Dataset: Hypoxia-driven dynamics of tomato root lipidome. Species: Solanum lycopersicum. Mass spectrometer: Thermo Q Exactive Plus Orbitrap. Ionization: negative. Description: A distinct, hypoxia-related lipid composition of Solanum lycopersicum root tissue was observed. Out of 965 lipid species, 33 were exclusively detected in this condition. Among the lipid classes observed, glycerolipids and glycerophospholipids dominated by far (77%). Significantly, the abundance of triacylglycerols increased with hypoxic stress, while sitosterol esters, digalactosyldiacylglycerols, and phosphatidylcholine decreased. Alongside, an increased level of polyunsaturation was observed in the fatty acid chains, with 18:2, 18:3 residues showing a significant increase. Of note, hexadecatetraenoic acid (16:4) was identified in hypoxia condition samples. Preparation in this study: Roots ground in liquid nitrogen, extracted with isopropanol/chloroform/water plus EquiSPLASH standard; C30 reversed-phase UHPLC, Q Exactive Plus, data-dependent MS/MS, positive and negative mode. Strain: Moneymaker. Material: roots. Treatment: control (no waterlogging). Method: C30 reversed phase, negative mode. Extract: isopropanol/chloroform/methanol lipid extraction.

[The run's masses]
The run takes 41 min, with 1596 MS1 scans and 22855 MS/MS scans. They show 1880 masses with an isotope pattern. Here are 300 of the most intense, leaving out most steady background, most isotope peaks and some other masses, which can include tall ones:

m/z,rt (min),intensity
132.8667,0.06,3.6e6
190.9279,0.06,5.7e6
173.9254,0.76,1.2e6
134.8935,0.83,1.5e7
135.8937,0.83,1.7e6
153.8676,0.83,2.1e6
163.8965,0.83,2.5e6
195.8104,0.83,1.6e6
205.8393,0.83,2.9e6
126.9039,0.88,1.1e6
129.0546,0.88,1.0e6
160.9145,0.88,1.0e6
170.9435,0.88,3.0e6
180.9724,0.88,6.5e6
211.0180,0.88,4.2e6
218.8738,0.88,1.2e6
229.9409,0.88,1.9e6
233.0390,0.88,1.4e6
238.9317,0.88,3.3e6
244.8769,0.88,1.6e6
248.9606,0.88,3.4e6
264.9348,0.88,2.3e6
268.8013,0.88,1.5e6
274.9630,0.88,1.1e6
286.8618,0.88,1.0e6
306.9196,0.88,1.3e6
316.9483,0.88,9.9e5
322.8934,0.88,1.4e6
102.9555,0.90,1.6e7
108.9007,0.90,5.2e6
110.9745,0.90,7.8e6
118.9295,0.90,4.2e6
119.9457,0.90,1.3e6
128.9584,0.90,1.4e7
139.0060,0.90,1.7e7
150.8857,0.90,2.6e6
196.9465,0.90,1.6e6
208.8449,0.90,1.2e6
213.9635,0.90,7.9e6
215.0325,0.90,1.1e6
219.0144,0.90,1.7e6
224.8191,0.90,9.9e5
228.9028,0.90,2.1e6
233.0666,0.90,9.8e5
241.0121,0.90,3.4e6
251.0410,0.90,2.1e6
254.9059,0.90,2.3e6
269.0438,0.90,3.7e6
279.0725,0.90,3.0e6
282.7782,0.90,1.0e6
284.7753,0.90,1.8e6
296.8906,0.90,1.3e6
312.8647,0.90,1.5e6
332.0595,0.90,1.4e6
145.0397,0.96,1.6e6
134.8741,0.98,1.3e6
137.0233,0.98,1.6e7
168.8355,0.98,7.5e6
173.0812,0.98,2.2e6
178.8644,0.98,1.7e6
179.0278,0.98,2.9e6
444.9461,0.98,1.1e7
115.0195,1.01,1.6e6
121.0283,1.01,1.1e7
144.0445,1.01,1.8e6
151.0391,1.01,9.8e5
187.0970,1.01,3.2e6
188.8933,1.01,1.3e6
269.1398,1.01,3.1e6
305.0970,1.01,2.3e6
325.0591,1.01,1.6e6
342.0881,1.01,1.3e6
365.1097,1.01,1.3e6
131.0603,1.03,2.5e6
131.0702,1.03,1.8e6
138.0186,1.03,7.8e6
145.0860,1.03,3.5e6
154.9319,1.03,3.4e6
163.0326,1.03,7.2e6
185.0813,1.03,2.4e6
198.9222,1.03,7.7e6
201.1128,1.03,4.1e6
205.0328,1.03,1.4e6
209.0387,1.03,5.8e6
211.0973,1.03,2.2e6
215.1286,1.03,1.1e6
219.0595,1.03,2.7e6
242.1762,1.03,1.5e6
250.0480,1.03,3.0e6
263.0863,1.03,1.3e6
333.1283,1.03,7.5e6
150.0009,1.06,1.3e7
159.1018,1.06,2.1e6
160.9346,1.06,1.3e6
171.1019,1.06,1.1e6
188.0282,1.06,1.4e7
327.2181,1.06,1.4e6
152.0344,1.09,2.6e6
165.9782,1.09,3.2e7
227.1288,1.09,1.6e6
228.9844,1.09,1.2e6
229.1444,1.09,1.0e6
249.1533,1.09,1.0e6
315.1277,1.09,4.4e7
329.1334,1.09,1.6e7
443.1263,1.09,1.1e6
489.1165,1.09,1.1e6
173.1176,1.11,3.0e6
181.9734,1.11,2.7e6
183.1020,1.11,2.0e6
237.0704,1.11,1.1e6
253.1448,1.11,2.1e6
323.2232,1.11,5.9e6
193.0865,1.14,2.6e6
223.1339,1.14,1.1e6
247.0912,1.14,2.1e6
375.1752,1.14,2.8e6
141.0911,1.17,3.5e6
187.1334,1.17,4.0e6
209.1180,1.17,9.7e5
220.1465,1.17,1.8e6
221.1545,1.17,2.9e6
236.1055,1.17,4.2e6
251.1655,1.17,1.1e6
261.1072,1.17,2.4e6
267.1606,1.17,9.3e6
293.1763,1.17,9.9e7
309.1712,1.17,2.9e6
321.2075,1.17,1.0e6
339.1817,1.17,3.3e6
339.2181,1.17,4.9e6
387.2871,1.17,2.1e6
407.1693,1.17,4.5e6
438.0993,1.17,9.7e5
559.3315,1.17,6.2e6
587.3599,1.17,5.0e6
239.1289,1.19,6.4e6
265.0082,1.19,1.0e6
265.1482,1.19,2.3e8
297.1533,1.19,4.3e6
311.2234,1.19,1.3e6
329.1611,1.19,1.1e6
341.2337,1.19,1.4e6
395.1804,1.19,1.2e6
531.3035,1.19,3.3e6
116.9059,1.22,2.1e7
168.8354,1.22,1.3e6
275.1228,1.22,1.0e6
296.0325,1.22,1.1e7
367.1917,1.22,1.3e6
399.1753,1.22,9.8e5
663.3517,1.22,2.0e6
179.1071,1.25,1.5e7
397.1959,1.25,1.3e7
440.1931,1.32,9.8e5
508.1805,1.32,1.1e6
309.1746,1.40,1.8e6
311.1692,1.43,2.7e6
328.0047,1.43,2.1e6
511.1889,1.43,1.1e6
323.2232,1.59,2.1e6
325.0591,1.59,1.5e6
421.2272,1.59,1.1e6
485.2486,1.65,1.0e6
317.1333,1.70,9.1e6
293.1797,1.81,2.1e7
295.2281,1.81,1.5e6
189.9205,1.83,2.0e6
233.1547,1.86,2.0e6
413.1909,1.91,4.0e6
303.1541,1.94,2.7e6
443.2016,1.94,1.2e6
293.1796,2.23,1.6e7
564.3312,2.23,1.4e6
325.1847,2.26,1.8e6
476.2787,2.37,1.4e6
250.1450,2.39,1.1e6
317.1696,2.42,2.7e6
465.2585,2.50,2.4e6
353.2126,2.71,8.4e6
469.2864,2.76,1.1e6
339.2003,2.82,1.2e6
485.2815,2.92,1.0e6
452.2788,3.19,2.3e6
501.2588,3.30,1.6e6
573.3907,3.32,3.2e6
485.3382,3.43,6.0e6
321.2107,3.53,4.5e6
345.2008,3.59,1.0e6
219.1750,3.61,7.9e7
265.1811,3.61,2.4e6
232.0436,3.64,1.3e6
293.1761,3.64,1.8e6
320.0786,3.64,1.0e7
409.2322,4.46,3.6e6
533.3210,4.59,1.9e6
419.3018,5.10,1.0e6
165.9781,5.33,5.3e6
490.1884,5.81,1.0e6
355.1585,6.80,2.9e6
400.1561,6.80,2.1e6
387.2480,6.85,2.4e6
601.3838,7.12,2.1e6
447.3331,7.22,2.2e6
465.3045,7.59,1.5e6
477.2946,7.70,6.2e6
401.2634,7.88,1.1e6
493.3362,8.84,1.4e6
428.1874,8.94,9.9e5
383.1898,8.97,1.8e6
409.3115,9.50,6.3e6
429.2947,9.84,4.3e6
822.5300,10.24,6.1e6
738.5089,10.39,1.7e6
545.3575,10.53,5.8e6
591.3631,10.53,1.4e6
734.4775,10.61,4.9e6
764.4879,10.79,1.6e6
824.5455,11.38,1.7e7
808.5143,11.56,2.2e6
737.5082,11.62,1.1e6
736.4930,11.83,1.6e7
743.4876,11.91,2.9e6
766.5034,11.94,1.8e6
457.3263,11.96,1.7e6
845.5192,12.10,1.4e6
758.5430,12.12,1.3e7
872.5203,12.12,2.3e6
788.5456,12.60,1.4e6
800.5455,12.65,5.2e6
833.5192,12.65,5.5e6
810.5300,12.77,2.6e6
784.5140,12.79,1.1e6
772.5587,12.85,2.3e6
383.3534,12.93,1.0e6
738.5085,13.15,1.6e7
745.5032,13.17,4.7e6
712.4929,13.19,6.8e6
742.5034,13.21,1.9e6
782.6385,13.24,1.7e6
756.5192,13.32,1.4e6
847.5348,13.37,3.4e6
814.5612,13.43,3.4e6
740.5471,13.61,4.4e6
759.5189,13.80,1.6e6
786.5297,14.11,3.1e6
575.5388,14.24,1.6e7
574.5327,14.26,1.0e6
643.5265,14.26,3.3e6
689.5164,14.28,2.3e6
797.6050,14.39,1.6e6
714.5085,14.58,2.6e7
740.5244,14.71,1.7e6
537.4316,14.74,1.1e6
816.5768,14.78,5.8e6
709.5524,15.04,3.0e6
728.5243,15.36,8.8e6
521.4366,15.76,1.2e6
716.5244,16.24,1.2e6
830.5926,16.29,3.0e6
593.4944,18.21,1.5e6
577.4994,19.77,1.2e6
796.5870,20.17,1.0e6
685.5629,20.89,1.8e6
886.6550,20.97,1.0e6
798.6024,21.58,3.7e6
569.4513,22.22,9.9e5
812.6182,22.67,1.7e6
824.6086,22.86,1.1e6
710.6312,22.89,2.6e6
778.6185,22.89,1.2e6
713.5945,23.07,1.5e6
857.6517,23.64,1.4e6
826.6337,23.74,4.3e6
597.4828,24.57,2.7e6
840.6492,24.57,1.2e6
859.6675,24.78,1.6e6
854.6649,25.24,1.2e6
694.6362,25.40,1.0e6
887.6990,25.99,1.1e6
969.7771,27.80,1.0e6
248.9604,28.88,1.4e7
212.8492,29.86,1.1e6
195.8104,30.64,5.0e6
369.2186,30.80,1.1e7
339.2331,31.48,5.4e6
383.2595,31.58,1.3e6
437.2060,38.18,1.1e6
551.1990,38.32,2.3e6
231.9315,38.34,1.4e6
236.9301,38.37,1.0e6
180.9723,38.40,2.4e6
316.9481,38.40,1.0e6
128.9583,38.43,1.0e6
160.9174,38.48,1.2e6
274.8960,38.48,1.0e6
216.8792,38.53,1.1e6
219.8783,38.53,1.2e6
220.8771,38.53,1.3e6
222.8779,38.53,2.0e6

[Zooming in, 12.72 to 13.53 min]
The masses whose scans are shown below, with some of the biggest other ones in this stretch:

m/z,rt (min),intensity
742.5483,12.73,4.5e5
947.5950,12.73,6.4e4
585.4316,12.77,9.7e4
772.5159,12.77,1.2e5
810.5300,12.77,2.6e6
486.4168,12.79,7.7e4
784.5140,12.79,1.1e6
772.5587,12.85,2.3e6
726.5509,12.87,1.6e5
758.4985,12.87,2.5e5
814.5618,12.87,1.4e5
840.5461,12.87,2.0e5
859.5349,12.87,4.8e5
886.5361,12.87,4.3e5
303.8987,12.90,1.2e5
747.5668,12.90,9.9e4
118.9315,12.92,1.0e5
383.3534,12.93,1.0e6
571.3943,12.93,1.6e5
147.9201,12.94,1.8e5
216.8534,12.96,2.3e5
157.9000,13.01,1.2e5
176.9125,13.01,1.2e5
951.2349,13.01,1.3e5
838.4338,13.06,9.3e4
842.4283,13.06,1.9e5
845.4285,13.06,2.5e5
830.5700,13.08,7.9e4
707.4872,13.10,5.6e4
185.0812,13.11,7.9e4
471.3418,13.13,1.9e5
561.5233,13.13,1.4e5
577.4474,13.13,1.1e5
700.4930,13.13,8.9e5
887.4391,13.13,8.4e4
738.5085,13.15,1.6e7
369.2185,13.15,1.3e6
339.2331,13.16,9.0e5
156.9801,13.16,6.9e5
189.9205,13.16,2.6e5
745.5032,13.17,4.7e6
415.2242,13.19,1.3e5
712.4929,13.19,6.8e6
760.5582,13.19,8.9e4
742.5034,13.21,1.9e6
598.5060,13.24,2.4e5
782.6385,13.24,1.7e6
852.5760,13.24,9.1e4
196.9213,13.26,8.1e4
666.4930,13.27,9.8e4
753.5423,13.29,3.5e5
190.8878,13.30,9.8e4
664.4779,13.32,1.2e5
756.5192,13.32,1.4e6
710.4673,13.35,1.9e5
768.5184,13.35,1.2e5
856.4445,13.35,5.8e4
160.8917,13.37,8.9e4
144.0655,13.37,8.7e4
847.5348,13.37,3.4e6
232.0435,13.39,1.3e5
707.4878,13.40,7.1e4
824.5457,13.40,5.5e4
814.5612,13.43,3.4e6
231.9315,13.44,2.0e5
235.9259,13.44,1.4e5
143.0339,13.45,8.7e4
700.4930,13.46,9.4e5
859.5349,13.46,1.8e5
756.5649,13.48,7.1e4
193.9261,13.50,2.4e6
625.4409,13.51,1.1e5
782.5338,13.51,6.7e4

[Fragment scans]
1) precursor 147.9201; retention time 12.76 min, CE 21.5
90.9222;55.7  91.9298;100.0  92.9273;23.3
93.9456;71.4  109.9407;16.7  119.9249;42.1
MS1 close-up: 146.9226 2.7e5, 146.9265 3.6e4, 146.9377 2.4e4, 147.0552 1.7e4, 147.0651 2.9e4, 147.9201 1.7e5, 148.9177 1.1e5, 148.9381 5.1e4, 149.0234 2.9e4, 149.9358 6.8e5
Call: Reads as inorganic or metal-containing ion. (p = 0.80)

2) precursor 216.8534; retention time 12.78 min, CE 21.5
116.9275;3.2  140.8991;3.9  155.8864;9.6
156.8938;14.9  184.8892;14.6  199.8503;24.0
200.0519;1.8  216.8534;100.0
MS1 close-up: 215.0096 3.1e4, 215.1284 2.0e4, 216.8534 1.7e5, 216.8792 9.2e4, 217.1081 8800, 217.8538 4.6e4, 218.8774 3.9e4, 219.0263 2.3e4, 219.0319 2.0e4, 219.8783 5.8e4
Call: Reads as inorganic or metal-containing ion. (p = 0.80)

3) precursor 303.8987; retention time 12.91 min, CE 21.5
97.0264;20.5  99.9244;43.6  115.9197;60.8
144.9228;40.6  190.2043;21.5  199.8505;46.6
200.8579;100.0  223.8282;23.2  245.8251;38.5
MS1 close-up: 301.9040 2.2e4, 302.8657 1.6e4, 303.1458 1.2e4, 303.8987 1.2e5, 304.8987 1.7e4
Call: Reads as inorganic or metal-containing ion. (p = 0.80)

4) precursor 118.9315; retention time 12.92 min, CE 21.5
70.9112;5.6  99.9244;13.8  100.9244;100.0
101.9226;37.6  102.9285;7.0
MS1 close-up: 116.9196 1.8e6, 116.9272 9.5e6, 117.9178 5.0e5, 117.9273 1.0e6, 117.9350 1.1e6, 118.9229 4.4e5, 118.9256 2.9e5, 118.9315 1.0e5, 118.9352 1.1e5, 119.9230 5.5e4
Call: Reads as inorganic or metal-containing ion. (p = 0.80) The spectrum may be mixed.

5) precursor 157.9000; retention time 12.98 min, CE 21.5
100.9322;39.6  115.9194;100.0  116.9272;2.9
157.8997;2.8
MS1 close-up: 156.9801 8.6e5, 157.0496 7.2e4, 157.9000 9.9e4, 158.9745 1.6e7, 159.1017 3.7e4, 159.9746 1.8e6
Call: Reads as inorganic or metal-containing ion. (p = 0.80)

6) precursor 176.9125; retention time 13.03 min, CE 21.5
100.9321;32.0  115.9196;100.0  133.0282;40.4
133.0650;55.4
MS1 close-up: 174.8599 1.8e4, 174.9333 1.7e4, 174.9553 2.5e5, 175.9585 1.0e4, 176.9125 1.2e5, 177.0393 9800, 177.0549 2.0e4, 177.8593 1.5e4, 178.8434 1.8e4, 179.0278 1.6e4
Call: Reads as inorganic or metal-containing ion. (p = 0.80)

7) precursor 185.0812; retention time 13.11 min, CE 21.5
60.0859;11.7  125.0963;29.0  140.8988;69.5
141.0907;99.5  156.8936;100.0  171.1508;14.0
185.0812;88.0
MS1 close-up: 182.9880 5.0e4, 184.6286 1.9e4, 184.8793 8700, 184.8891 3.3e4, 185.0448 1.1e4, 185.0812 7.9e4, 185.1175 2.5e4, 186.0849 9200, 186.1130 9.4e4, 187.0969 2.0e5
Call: Precursor loses CO2 to 141.0907. The spectrum may be mixed.

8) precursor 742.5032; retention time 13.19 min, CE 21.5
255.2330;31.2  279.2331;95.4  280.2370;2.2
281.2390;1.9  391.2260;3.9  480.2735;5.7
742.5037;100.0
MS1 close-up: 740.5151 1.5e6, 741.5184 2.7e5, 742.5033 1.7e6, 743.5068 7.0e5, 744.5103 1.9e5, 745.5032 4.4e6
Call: Peaks explained: 279.2331 C18H31O2-, 255.2330 C16H31O2-. Likely formula C40H74NO9P ([M-H]-, ion C40H73NO9P-). (p = 0.83). Likely class: Glycerophospholipids.
Possible structures for C40H74NO9P [M-H]- (probability):
- CCCCCC=CCC=CCCCCCCCC(=O)OC(COC(=O)CCCCCCCCCCCCCCC)COP(=O)(O)OCCNC=O (in silico) 0.16
- other 0.84

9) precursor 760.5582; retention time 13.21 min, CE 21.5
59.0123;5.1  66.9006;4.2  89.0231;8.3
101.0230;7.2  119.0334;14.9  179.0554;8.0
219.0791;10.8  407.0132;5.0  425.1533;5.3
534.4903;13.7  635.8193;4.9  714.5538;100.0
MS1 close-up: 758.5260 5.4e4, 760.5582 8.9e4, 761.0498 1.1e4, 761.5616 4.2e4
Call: The ion is C41H78NO11-. A better scan would help confirm this. (p = 0.90)

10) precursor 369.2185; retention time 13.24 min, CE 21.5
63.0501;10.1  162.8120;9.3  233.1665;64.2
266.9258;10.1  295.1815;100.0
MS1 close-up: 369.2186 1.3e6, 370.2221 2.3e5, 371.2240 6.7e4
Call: Tentative composition C22H29N2O3-. A better scan would help confirm this. (p = 0.72)

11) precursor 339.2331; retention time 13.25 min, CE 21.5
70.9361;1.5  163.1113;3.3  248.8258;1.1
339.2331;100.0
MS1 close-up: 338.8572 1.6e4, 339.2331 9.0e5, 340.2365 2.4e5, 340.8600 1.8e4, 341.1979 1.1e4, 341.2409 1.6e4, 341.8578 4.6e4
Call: Tentative composition C23H31O2-.

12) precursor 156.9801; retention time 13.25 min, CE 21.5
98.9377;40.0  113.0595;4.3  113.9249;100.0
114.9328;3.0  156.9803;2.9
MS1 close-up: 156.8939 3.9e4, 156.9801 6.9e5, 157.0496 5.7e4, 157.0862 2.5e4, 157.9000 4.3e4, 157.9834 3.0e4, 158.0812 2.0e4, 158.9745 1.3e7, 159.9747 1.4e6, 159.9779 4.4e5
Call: Reads as inorganic or metal-containing ion. (p = 0.80)

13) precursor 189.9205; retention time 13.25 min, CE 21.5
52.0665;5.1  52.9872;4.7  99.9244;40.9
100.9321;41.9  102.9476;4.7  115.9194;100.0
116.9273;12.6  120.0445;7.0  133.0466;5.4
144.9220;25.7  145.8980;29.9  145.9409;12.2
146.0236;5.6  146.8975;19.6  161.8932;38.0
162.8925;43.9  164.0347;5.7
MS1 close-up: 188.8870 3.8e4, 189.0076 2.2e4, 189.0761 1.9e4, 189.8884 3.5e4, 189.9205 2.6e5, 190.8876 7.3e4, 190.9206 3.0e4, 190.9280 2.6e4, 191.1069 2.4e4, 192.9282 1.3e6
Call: Reads as inorganic or metal-containing ion. (p = 0.80)

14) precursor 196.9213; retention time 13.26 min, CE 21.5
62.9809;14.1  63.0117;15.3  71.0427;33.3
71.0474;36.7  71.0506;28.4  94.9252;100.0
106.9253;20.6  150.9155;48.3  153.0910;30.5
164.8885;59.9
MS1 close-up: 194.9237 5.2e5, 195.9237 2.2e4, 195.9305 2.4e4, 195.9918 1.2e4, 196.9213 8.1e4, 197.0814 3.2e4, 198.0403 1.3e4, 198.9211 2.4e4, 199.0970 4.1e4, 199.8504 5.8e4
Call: Reads as inorganic or metal-containing ion. (p = 0.80)

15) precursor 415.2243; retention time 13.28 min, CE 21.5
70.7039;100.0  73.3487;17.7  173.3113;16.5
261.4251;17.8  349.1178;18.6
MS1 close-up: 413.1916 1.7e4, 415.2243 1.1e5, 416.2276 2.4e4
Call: Tentative composition C23H31N2O5-. A better scan would help confirm this. Much of the strong signal is not assigned to this ion.

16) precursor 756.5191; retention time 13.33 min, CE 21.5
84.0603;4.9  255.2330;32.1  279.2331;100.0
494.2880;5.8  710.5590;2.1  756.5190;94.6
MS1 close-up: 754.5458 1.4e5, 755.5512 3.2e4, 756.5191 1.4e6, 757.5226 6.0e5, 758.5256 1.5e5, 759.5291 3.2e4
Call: Fragments: 494.2880 C23H45NO8P-, 279.2331 C18H31O2-, 255.2330 C16H31O2-. Likely formula C41H76NO9P ([M-H]-, ion C41H75NO9P-). (p = 0.84). Likely class: Glycerophospholipids.
Possible structures for C41H76NO9P [M-H]- (probability):
- CCCCCC=CCC=CCCCCCCCC(=O)OC(COC(=O)CCCCCCCCCCCCCCC)COP(=O)(O)OCCNC(C)=O (in silico) 0.05
- CCCCCCC=CC=CCCCCCCCC(=O)OCC(COP(=O)(O)OCCNC(=O)CCCCCCCCCCCCCCC)OC(C)=O 0.04
- CCCCCC=CCC=CCCCCCCCC(=O)OCC(COP(=O)(O)OCCNC(C)=O)OC(=O)CCCCCCCCCCCCCCC (in silico) 0.03
- CCCCCC=CCC=CCCCCCCCC(=O)OC(COC(C)=O)COP(=O)(O)OCCNC(=O)CCCCCCCCCCCCCCC 0.03
- other 0.85

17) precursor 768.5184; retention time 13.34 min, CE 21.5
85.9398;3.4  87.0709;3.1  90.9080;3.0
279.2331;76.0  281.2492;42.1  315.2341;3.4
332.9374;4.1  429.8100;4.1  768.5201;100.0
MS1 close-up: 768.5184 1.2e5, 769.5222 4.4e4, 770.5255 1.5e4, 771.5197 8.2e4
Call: Assigned product ions: 281.2492 C18H33O2-, 279.2331 C18H31O2-. Tentatively the lipid PS O-36:4 (C42H76NO9P, [M-H]-). (p = 0.58)

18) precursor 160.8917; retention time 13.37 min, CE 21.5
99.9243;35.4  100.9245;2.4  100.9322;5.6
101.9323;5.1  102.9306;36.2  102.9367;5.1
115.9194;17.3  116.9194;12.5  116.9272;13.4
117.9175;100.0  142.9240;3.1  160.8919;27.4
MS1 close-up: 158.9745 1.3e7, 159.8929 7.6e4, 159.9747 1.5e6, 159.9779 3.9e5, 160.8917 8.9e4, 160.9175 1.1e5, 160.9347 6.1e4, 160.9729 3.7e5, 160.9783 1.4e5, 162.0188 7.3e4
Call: Reads as inorganic or metal-containing ion. (p = 0.80) The spectrum may be mixed.

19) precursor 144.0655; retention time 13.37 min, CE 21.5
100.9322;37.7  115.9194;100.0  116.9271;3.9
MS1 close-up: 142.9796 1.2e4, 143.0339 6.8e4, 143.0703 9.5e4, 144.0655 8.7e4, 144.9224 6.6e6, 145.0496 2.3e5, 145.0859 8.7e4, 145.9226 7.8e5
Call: Reads as inorganic or metal-containing ion. (p = 0.80)

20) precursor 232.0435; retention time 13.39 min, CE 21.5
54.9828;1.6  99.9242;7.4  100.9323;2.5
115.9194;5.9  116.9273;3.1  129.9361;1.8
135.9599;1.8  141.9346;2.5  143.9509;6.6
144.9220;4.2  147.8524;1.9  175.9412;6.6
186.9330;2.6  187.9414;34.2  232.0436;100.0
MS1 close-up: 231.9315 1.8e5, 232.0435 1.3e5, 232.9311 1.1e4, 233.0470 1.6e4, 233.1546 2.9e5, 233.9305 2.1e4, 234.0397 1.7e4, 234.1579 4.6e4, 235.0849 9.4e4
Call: Reads as inorganic or metal-containing ion. (p = 0.80) The spectrum may be mixed.

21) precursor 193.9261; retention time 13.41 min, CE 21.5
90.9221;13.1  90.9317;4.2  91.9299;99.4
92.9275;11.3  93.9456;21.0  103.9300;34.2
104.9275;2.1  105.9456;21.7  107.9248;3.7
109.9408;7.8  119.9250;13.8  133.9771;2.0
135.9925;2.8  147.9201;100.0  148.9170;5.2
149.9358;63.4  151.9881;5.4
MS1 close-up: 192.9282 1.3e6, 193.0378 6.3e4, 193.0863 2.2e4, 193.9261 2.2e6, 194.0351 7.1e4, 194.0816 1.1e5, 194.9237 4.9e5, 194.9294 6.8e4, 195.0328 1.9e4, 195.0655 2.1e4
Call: Reads as inorganic or metal-containing ion. (p = 0.80)

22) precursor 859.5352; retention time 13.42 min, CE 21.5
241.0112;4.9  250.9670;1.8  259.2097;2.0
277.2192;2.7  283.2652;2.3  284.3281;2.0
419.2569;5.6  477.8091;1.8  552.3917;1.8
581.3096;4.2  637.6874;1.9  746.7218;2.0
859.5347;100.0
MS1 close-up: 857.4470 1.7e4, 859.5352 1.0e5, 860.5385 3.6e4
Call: Likely formula C45H81O13P ([M-H]-, ion C45H80O13P-). (p = 0.75) Likely class: Glycerophospholipids. A better scan would help confirm this.

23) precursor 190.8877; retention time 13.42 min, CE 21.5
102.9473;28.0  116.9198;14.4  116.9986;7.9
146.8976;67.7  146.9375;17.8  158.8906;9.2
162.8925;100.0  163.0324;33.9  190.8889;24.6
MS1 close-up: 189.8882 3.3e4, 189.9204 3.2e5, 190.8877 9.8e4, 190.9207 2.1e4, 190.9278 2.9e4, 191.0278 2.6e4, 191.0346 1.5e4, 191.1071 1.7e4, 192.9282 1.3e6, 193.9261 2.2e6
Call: Reads as inorganic or metal-containing ion. (p = 0.80) The spectrum may be mixed.

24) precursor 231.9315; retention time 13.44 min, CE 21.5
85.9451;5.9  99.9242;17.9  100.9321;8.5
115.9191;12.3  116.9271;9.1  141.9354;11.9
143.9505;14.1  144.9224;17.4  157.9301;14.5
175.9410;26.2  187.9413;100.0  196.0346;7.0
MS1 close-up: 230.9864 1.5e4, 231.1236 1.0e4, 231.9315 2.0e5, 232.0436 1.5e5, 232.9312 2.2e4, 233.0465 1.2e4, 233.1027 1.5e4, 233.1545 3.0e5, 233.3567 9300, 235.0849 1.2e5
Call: Reads as inorganic or metal-containing ion. (p = 0.80)

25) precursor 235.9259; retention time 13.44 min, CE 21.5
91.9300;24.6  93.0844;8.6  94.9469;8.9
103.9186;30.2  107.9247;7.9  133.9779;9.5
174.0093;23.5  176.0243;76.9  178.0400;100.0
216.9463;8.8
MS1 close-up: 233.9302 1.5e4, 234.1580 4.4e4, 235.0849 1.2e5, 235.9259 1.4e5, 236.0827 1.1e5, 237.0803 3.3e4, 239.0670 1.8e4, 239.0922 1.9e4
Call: Reads as inorganic or metal-containing ion. A better scan would help confirm this. (p = 0.78)

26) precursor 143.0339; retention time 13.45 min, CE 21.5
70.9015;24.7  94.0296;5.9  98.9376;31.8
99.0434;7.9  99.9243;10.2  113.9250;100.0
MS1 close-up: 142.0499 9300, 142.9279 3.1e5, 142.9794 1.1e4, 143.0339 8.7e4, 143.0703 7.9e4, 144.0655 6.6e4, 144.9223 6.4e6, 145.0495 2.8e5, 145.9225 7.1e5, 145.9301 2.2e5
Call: Reads as inorganic or metal-containing ion. (p = 0.80) The spectrum may be mixed.

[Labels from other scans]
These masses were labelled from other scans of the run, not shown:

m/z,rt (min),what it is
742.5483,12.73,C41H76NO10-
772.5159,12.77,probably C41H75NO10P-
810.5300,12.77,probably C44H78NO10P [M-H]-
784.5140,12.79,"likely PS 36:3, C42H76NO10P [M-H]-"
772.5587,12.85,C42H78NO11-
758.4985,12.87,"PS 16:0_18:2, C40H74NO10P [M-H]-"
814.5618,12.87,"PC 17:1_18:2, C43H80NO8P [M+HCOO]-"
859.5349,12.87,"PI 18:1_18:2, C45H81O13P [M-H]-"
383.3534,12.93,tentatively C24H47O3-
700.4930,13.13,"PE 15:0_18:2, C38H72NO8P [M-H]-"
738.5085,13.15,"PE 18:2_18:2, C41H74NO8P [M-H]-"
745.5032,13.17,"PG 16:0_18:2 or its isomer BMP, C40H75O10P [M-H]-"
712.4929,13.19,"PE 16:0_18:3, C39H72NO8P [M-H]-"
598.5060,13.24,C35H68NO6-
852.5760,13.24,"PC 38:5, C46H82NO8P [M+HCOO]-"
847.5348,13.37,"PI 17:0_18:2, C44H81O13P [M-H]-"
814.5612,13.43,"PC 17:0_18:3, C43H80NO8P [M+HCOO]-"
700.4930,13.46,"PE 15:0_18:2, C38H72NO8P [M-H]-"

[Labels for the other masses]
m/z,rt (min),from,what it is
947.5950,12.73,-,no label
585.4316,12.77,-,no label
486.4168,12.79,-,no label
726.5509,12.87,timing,probably [M-H]- of the molecule that gives 772.5587 (C41H77NO9)
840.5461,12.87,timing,probably [M+HCOO+HCOONa]- of the molecule that gives 772.5587 (C41H77NO9)
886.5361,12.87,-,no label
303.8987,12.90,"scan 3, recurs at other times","probably an inorganic or metal-containing ion (perhaps background, or a peak's tail)"
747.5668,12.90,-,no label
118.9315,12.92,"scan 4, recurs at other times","probably an inorganic or metal-containing ion (perhaps background, or a peak's tail)"
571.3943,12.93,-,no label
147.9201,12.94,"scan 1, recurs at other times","probably an inorganic or metal-containing ion (perhaps background, or a peak's tail)"
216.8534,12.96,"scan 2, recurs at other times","probably an inorganic or metal-containing ion (perhaps background, or a peak's tail)"
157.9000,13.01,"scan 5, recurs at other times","probably an inorganic or metal-containing ion (perhaps background, or a peak's tail)"
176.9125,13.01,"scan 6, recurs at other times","probably an inorganic or metal-containing ion (perhaps background, or a peak's tail)"
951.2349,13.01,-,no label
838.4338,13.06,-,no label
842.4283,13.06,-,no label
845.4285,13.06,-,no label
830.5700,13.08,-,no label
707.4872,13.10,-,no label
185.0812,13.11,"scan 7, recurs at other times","no label (perhaps background, or a peak's tail)"
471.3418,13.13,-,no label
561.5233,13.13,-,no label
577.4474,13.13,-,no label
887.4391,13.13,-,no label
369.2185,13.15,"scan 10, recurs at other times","tentatively C22H29N2O3- (perhaps background, or a peak's tail)"
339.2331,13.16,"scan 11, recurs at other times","tentatively C23H31O2- (perhaps background, or a peak's tail)"
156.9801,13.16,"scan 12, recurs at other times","probably an inorganic or metal-containing ion (perhaps background, or a peak's tail)"
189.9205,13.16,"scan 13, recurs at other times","probably an inorganic or metal-containing ion (perhaps background, or a peak's tail)"
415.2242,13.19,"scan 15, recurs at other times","tentatively C23H31N2O5- (the spectrum may be mixed) (perhaps background, or a peak's tail)"
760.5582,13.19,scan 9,probably C41H78NO11-
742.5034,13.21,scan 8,probably C40H74NO9P [M-H]-
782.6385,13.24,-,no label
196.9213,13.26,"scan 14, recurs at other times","probably an inorganic or metal-containing ion (perhaps background, or a peak's tail)"
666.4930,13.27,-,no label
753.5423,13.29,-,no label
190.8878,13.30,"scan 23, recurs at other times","probably an inorganic or metal-containing ion (perhaps background, or a peak's tail)"
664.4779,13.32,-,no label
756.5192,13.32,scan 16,probably C41H76NO9P [M-H]-
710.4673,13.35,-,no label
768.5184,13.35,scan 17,"tentatively PS O-36:4, C42H76NO9P [M-H]-"
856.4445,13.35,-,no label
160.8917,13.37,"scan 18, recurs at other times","probably an inorganic or metal-containing ion (perhaps background, or a peak's tail)"
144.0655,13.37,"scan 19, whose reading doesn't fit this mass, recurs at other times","no label (perhaps background, or a peak's tail)"
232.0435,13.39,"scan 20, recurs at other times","probably an inorganic or metal-containing ion (perhaps background, or a peak's tail)"
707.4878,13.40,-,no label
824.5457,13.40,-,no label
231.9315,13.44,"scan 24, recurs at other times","probably an inorganic or metal-containing ion (perhaps background, or a peak's tail)"
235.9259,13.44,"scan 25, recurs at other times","probably an inorganic or metal-containing ion (perhaps background, or a peak's tail)"
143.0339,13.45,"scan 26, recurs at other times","probably an inorganic or metal-containing ion (perhaps background, or a peak's tail)"
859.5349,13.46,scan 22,probably C45H81O13P [M-H]-
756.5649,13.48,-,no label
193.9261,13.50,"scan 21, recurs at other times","probably an inorganic or metal-containing ion (perhaps background, or a peak's tail)"
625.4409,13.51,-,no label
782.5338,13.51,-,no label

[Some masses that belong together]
- At 12.85 min, 3 masses probably come from one molecule, C41H77NO9: 772.5587 [M+HCOO]-, 726.5509 [M-H]- and 840.5461 [M+HCOO+HCOONa]-.